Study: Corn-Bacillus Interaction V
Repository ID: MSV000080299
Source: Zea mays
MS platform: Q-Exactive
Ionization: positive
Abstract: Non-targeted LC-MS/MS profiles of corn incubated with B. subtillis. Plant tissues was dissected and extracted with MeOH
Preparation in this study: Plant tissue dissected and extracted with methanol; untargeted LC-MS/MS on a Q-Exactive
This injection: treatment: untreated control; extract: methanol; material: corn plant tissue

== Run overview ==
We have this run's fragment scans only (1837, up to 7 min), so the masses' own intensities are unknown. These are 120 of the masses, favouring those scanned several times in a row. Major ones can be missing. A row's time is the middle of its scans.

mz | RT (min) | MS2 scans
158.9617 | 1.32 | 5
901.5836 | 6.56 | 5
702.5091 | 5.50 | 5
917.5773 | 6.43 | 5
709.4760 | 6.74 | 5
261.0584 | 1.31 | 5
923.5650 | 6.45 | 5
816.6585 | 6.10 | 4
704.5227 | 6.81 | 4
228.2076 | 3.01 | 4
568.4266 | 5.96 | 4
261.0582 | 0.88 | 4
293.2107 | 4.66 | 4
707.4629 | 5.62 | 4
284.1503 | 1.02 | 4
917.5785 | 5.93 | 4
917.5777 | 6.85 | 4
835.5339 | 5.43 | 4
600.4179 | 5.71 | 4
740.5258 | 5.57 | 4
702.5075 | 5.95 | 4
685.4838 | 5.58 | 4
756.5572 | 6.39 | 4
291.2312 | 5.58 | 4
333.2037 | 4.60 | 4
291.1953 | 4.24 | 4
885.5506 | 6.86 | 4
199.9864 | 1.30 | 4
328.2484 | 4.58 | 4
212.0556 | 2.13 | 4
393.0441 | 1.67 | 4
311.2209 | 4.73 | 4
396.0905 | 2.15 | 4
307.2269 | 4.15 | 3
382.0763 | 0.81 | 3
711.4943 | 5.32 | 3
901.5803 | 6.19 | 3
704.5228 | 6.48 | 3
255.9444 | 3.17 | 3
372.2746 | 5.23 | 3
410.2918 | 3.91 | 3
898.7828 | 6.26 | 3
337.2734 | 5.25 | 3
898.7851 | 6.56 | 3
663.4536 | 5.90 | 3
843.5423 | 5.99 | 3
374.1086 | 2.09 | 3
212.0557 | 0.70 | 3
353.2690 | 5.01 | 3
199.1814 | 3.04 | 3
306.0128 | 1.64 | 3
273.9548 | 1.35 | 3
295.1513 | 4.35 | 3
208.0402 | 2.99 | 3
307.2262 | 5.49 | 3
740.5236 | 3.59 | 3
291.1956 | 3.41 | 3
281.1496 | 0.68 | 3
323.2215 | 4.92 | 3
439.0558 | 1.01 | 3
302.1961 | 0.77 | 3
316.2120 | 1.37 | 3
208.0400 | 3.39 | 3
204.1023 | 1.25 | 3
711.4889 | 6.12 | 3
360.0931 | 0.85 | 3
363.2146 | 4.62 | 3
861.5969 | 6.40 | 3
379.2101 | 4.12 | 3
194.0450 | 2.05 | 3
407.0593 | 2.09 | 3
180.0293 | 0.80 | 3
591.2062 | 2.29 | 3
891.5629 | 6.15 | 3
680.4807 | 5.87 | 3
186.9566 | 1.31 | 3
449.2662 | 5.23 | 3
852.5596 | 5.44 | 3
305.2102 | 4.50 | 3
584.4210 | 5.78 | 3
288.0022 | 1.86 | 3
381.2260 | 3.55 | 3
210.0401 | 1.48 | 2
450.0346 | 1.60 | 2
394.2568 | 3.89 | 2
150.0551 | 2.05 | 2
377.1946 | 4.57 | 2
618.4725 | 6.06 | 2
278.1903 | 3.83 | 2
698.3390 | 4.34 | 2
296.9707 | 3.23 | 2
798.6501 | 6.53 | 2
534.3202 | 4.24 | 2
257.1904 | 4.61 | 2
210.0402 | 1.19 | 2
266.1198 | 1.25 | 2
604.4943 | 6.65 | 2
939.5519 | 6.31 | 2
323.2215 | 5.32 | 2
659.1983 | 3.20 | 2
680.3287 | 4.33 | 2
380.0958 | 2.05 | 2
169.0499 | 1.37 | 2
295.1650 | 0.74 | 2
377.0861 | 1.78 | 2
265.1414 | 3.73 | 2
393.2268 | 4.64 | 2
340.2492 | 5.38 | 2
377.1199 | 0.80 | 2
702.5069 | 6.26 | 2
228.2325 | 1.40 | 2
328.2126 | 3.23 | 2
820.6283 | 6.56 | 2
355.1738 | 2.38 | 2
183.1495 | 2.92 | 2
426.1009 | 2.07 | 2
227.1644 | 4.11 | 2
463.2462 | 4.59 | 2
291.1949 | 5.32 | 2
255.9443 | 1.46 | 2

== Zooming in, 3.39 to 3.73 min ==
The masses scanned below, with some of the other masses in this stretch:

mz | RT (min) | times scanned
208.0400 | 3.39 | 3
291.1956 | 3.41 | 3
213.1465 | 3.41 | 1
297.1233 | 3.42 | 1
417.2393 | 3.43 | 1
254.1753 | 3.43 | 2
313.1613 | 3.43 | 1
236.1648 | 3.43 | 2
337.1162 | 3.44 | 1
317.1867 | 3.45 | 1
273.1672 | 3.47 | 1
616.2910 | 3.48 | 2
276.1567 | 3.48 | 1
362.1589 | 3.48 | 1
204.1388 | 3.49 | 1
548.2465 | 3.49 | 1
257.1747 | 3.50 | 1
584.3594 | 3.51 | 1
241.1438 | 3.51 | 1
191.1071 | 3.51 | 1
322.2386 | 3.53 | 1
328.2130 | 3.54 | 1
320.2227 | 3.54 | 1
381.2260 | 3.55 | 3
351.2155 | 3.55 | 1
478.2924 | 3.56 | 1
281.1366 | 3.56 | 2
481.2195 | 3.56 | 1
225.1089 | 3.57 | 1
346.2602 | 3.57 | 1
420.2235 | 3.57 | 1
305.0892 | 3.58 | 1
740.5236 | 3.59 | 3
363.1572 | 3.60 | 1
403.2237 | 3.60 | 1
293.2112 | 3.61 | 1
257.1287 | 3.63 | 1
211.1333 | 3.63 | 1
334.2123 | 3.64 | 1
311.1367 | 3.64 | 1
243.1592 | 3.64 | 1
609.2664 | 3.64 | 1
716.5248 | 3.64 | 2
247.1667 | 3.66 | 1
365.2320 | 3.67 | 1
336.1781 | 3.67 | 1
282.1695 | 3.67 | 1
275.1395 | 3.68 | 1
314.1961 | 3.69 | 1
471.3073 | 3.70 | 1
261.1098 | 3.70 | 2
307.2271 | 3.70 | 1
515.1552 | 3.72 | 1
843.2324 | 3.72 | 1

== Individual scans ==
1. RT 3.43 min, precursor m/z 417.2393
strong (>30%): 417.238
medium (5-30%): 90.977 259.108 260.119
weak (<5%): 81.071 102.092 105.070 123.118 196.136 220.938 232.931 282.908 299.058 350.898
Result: By mass alone: 105.070 C8H9+, 102.092 C5H12NO+, 81.071 C6H9+. No formula scored well. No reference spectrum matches.

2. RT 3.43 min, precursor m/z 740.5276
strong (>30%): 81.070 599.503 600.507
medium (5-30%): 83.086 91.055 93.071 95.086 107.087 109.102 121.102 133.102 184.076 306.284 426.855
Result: The ion is C41H75NO8P+. Class: Glycerophospholipids.
Annotated peaks: m/z 599.503 C39H67O4+; m/z 184.076 C12H10NO+; m/z 133.102 C10H13+; m/z 109.102 C8H13+; m/z 107.087 C8H11+; m/z 95.086 C7H11+; m/z 93.071 C7H9+; m/z 91.055 C7H7+; m/z 83.086 C6H11+; m/z 81.070 C6H9+

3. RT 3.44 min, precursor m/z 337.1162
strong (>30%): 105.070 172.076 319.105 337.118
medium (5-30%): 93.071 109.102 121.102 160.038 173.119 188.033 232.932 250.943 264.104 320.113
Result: Ion C17H18N2NaO4+, likely [M+Na]+ of C17H18N2O4; structure open.
Annotated peaks: m/z 337.118 C17H18N2NaO4+ (precursor); m/z 320.113 C17H17N2NaO3+•; m/z 319.105 C17H16N2NaO3+ loss of H2O; m/z 188.033 C10H6NO3+; m/z 172.076 C11H10NO+; m/z 121.102 C9H13+; m/z 109.102 C8H13+; m/z 105.070 C8H9+; m/z 93.071 C7H9+

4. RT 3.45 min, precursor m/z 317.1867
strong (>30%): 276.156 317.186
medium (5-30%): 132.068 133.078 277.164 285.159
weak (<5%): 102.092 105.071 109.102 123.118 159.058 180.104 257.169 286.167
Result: Ion formula probably C18H25N2O3+.

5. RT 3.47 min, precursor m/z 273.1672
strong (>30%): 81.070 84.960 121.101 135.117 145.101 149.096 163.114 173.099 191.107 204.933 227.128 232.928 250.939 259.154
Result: Ion C14H25O5+, likely [M+H]+ of C14H24O5; structure open.
Annotated peaks: m/z 259.154 C13H23O5+ loss of CH2; m/z 227.128 C12H19O4+ loss of C2H6O; m/z 191.107 C12H15O2+; m/z 149.096 C10H13O+; m/z 145.101 C11H13+; m/z 135.117 C10H15+; m/z 121.101 C9H13+; m/z 81.070 C6H9+

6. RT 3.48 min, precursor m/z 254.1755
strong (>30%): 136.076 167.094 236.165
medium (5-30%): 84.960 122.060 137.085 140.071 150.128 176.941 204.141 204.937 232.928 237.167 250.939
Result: The ion is C14H24NO3+. This ion alone may not settle the call.
Annotated peaks: m/z 236.165 C14H22NO2+ loss of H2O; m/z 167.094 C9H13NO2+•; m/z 150.128 C10H16N+; m/z 140.071 C7H10NO2+; m/z 136.076 C8H10NO+; m/z 122.060 C7H8NO+

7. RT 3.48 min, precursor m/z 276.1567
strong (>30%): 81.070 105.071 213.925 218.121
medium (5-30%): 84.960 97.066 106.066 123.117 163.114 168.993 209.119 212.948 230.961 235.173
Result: By mass alone: 123.117 C9H15+, 106.066 C7H8N+, 97.066 C6H9O+, 81.070 C6H9+. No formula scored well. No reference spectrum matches.

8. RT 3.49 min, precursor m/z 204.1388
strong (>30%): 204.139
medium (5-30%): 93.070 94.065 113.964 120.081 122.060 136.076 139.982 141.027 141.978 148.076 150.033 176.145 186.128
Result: Ion formula probably C13H18NO+. This ion alone may not settle the call.
Annotated peaks: m/z 204.139 C13H18NO+ (precursor); m/z 186.128 C13H16N+ loss of H2O; m/z 148.076 C9H10NO+ loss of C4H8; m/z 136.076 C8H10NO+ loss of C5H8; m/z 122.060 C7H8NO+ loss of C6H10; m/z 120.081 C8H10N+ loss of C5H8O; m/z 94.065 C6H8N+; m/z 93.070 C7H9+

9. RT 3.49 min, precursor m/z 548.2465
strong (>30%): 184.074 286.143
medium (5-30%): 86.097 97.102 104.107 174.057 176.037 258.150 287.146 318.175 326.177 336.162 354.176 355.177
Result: By mass alone: 104.107 C5H14NO+, 97.102 C7H13+, 86.097 C5H12N+. No formula scored well. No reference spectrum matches.

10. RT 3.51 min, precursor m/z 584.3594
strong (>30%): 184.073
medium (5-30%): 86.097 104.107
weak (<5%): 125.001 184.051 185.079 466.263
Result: By mass alone: 104.107 C5H14NO+, 86.097 C5H12N+. No formula scored well. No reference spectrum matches.

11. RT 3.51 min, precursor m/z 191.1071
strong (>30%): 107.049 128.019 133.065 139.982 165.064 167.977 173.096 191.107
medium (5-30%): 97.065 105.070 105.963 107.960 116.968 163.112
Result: Ion formula probably C12H15O2+. This ion alone may not settle the call.

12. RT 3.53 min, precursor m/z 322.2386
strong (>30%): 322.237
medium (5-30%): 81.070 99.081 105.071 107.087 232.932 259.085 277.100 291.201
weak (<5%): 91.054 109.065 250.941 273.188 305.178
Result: Ion formula probably C19H32NO3+.

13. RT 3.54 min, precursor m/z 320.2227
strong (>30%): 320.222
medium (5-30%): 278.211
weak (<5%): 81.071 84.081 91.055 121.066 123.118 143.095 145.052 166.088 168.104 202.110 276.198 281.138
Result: Ion formula probably C19H30NO3+.
Annotated peaks: m/z 320.222 C19H30NO3+ (precursor); m/z 278.211 C17H28NO2+ loss of C2H2O; m/z 145.052 C9H7NO+•; m/z 123.118 C9H15+; m/z 121.066 C8H9O+; m/z 91.055 C7H7+; m/z 84.081 C5H10N+; m/z 81.071 C6H9+

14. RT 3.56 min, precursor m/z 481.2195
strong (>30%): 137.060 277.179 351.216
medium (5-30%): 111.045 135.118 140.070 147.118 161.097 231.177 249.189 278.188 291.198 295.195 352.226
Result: By mass alone: 147.118 C11H15+. No formula scored well. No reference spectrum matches.

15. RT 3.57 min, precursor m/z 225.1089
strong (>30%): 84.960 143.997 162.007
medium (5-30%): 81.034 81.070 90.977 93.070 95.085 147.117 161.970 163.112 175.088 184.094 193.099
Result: Ion formula probably C10H18NaO4+. This ion alone may not settle the call. Much of the strong signal is not assigned to this ion.

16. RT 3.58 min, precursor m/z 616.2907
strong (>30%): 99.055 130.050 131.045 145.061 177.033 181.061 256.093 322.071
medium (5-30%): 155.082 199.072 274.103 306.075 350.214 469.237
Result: By mass alone: 130.050 C5H8NO3+, 99.055 C4H7N2O+. No formula scored well. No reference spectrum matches.

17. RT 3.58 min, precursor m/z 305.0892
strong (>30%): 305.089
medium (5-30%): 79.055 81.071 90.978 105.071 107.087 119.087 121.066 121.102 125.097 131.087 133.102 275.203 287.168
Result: Ion formula probably C16H14N2NaO3+. A better scan would help confirm this.

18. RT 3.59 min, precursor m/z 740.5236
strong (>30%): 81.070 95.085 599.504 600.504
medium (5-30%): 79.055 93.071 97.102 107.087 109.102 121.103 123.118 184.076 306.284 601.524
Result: The ion is C41H75NO8P+. Class: Glycerophospholipids.
Annotated peaks: m/z 601.524 C39H69O4+; m/z 599.504 C39H67O4+; m/z 184.076 C12H10NO+; m/z 97.102 C7H13+; m/z 95.085 C7H11+; m/z 93.071 C7H9+; m/z 81.070 C6H9+; m/z 79.055 C6H7+

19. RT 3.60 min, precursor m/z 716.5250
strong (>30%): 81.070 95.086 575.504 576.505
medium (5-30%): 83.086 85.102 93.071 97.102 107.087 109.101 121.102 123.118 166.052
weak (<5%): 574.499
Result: Level 3: PE 34:2 | C39H74NO8P | [M+H]+.
Annotated peaks: m/z 575.504 C37H67O4+; m/z 574.499 C33H69NO4P+; m/z 109.101 C8H13+; m/z 107.087 C8H11+; m/z 97.102 C7H13+; m/z 95.086 C7H11+; m/z 93.071 C7H9+; m/z 85.102 C6H13+; m/z 83.086 C6H11+; m/z 81.070 C6H9+

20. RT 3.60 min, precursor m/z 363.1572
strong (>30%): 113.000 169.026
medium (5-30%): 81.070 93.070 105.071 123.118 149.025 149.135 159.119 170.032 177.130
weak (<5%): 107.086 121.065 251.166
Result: By mass alone: 123.118 C9H15+, 93.070 C7H9+, 81.070 C6H9+. No formula scored well. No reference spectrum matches.

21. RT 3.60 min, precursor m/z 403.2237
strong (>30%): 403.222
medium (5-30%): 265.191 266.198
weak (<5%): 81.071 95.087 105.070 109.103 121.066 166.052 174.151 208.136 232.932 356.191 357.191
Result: Ion formula probably C25H32NaO3+. This ion alone may not settle the call.

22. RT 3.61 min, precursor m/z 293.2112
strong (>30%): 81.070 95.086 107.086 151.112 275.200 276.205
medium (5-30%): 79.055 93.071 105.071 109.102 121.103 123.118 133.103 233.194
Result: A weak lead: FA 18:4;O, C18H28O3, [M+H]+.
Annotated peaks: m/z 275.200 C18H27O2+ loss of H2O; m/z 151.112 C10H15O+; m/z 109.102 C8H13+; m/z 107.086 C8H11+; m/z 95.086 C7H11+; m/z 81.070 C6H9+; m/z 79.055 C6H7+

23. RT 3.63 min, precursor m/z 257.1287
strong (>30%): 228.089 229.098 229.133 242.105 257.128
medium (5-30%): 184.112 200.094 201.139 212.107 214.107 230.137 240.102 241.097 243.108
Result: The ion is C15H17N2O2+.
Annotated peaks: m/z 257.128 C15H17N2O2+ (precursor); m/z 242.105 C14H14N2O2+•; m/z 241.097 C14H13N2O2+ loss of CH4; m/z 240.102 C15H14NO2+ loss of NH3; m/z 229.133 C14H17N2O+ loss of CO; m/z 229.098 C13H13N2O2+ loss of C2H4; m/z 228.089 C13H12N2O2+•; m/z 212.107 C14H14NO+ loss of CH3NO; m/z 201.139 C13H17N2+ loss of C2O2; m/z 200.094 C12H12N2O+•; m/z 184.112 C13H14N+ loss of C2H3NO2

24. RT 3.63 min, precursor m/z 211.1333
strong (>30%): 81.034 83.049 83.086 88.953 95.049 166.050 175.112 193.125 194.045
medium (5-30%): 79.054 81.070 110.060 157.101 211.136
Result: [M+H]+ of C12H18O3; best candidate, uncertain: 2-furan-octanoic acid, O=C(O)CCCCCCCc1ccco1.
Candidates for C12H18O3 [M+H]+, with the chance of each: 2-furan-octanoic acid, O=C(O)CCCCCCCc1ccco1, p=52%; other, p=48%
Annotated peaks: m/z 175.112 C12H15O+ loss of 2 H2O; m/z 157.101 C12H13+ loss of 3 H2O; m/z 95.049 C6H7O+; m/z 83.086 C6H11+; m/z 83.049 C5H7O+; m/z 81.070 C6H9+; m/z 81.034 C5H5O+; m/z 79.054 C6H7+

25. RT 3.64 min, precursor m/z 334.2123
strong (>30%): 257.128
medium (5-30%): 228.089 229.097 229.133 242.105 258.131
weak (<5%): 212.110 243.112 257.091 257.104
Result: Ion formula probably C18H28N3O3+.
Annotated peaks: m/z 257.128 C15H17N2O2+; m/z 229.133 C14H17N2O+

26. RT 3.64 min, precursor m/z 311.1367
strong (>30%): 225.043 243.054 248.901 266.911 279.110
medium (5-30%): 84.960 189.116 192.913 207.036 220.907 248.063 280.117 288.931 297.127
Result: Mass differences fit CH4O to 279.110. No formula scored well. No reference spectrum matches.

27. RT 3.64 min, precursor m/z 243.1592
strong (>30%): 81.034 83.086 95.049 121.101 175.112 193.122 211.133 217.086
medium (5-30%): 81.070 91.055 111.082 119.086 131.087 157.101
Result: Ion C13H23O4+, likely [M+H]+ of C13H22O4; structure open.
Annotated peaks: m/z 211.133 C12H19O3+ loss of CH4O; m/z 193.122 C12H17O2+; m/z 175.112 C12H15O+; m/z 157.101 C12H13+; m/z 121.101 C9H13+; m/z 119.086 C9H11+; m/z 95.049 C6H7O+; m/z 91.055 C7H7+; m/z 83.086 C6H11+; m/z 81.070 C6H9+; m/z 81.034 C5H5O+

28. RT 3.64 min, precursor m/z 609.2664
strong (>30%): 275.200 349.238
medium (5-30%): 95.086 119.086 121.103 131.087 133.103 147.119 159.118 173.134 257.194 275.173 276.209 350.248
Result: Ion C27H46O13P+, likely [M+H]+ of C27H45O13P; structure open.
Annotated peaks: m/z 350.248 C21H34O4+•; m/z 349.238 C21H33O4+; m/z 276.209 C18H28O2+•; m/z 275.200 C18H27O2+; m/z 119.086 C9H11+; m/z 95.086 C7H11+

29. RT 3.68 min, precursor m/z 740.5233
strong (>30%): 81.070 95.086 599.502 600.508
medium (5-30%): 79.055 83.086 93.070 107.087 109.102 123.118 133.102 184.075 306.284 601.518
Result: The ion is C41H75NO8P+. Class: Glycerophospholipids.
Annotated peaks: m/z 601.518 C39H69O4+; m/z 600.508 C35H71NO4P+; m/z 599.502 C39H67O4+; m/z 184.075 C12H10NO+; m/z 133.102 C10H13+; m/z 109.102 C8H13+; m/z 107.087 C8H11+; m/z 95.086 C7H11+; m/z 93.070 C7H9+; m/z 83.086 C6H11+; m/z 81.070 C6H9+; m/z 79.055 C6H7+

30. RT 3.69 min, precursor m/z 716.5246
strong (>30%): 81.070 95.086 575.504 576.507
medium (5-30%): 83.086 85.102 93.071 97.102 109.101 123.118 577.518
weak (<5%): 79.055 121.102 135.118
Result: Level 3: PE 34:2 | C39H74NO8P | [M+H]+.
Annotated peaks: m/z 577.518 C37H69O4+; m/z 575.504 C37H67O4+; m/z 109.101 C8H13+; m/z 97.102 C7H13+; m/z 95.086 C7H11+; m/z 93.071 C7H9+; m/z 85.102 C6H13+; m/z 83.086 C6H11+; m/z 81.070 C6H9+; m/z 79.055 C6H7+

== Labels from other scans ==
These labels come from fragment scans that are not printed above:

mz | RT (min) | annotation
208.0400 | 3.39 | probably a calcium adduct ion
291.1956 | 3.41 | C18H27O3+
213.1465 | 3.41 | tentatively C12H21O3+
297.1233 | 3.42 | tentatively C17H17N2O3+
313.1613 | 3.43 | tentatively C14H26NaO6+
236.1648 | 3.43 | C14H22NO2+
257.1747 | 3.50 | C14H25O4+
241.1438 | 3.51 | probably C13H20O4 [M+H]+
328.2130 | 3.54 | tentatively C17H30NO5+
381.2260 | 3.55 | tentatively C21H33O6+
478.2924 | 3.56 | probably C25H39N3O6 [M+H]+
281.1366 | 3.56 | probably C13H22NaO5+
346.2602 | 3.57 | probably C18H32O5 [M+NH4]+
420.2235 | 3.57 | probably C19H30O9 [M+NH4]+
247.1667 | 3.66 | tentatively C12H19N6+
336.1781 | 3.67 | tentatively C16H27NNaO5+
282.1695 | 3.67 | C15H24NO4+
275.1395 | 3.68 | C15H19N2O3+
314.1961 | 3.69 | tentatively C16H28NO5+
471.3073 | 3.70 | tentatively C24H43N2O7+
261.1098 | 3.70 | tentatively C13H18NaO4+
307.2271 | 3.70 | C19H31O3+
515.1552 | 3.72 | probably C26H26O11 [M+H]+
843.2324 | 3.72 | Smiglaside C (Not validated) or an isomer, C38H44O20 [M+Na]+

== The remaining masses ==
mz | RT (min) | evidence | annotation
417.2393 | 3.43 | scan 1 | unknown
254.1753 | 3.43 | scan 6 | probably C14H24NO3+
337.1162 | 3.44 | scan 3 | probably C17H18N2O4 [M+Na]+
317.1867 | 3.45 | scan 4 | tentatively C18H25N2O3+
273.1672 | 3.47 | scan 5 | probably C14H24O5 [M+H]+
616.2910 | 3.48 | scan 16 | unknown
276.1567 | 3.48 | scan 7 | unknown
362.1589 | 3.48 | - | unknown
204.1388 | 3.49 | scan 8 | tentatively C13H18NO+
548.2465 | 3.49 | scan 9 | unknown
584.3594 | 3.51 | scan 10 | unknown
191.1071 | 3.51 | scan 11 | tentatively C12H15O2+
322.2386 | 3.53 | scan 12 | tentatively C19H32NO3+
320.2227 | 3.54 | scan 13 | tentatively C19H30NO3+
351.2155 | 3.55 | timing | probably [M+Na]+ of the molecule that gives 346.2602 (C18H32O5)
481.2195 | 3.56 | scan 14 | unknown
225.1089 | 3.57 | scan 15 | tentatively C10H18NaO4+ (the spectrum may be mixed)
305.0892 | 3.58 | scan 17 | tentatively C16H14N2NaO3+
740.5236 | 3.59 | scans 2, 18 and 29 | C41H75NO8P+
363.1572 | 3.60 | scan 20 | unknown
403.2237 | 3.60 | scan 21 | tentatively C25H32NaO3+
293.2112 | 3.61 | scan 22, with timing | tentatively FA 18:4;O, C18H28O3 [M+H]+, though it may just be [M+H-2H2O]+ of the molecule that gives 346.2602 (C18H32O5)
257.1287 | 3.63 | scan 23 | C15H17N2O2+
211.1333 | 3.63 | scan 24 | tentatively 2-furan-octanoic acid, C12H18O3 [M+H]+
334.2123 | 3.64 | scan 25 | tentatively C18H28N3O3+
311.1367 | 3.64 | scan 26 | unknown
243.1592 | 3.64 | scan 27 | probably C13H22O4 [M+H]+
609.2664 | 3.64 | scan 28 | probably C27H45O13P [M+H]+
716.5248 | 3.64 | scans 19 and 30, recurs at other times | PE 34:2, C39H74NO8P [M+H]+ (perhaps background, or a peak's tail)
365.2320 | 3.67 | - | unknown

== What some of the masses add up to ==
- At 3.57 min, 2 masses probably come from one molecule, C18H32O5: 346.2602 [M+NH4]+ and 351.2155 [M+Na]+.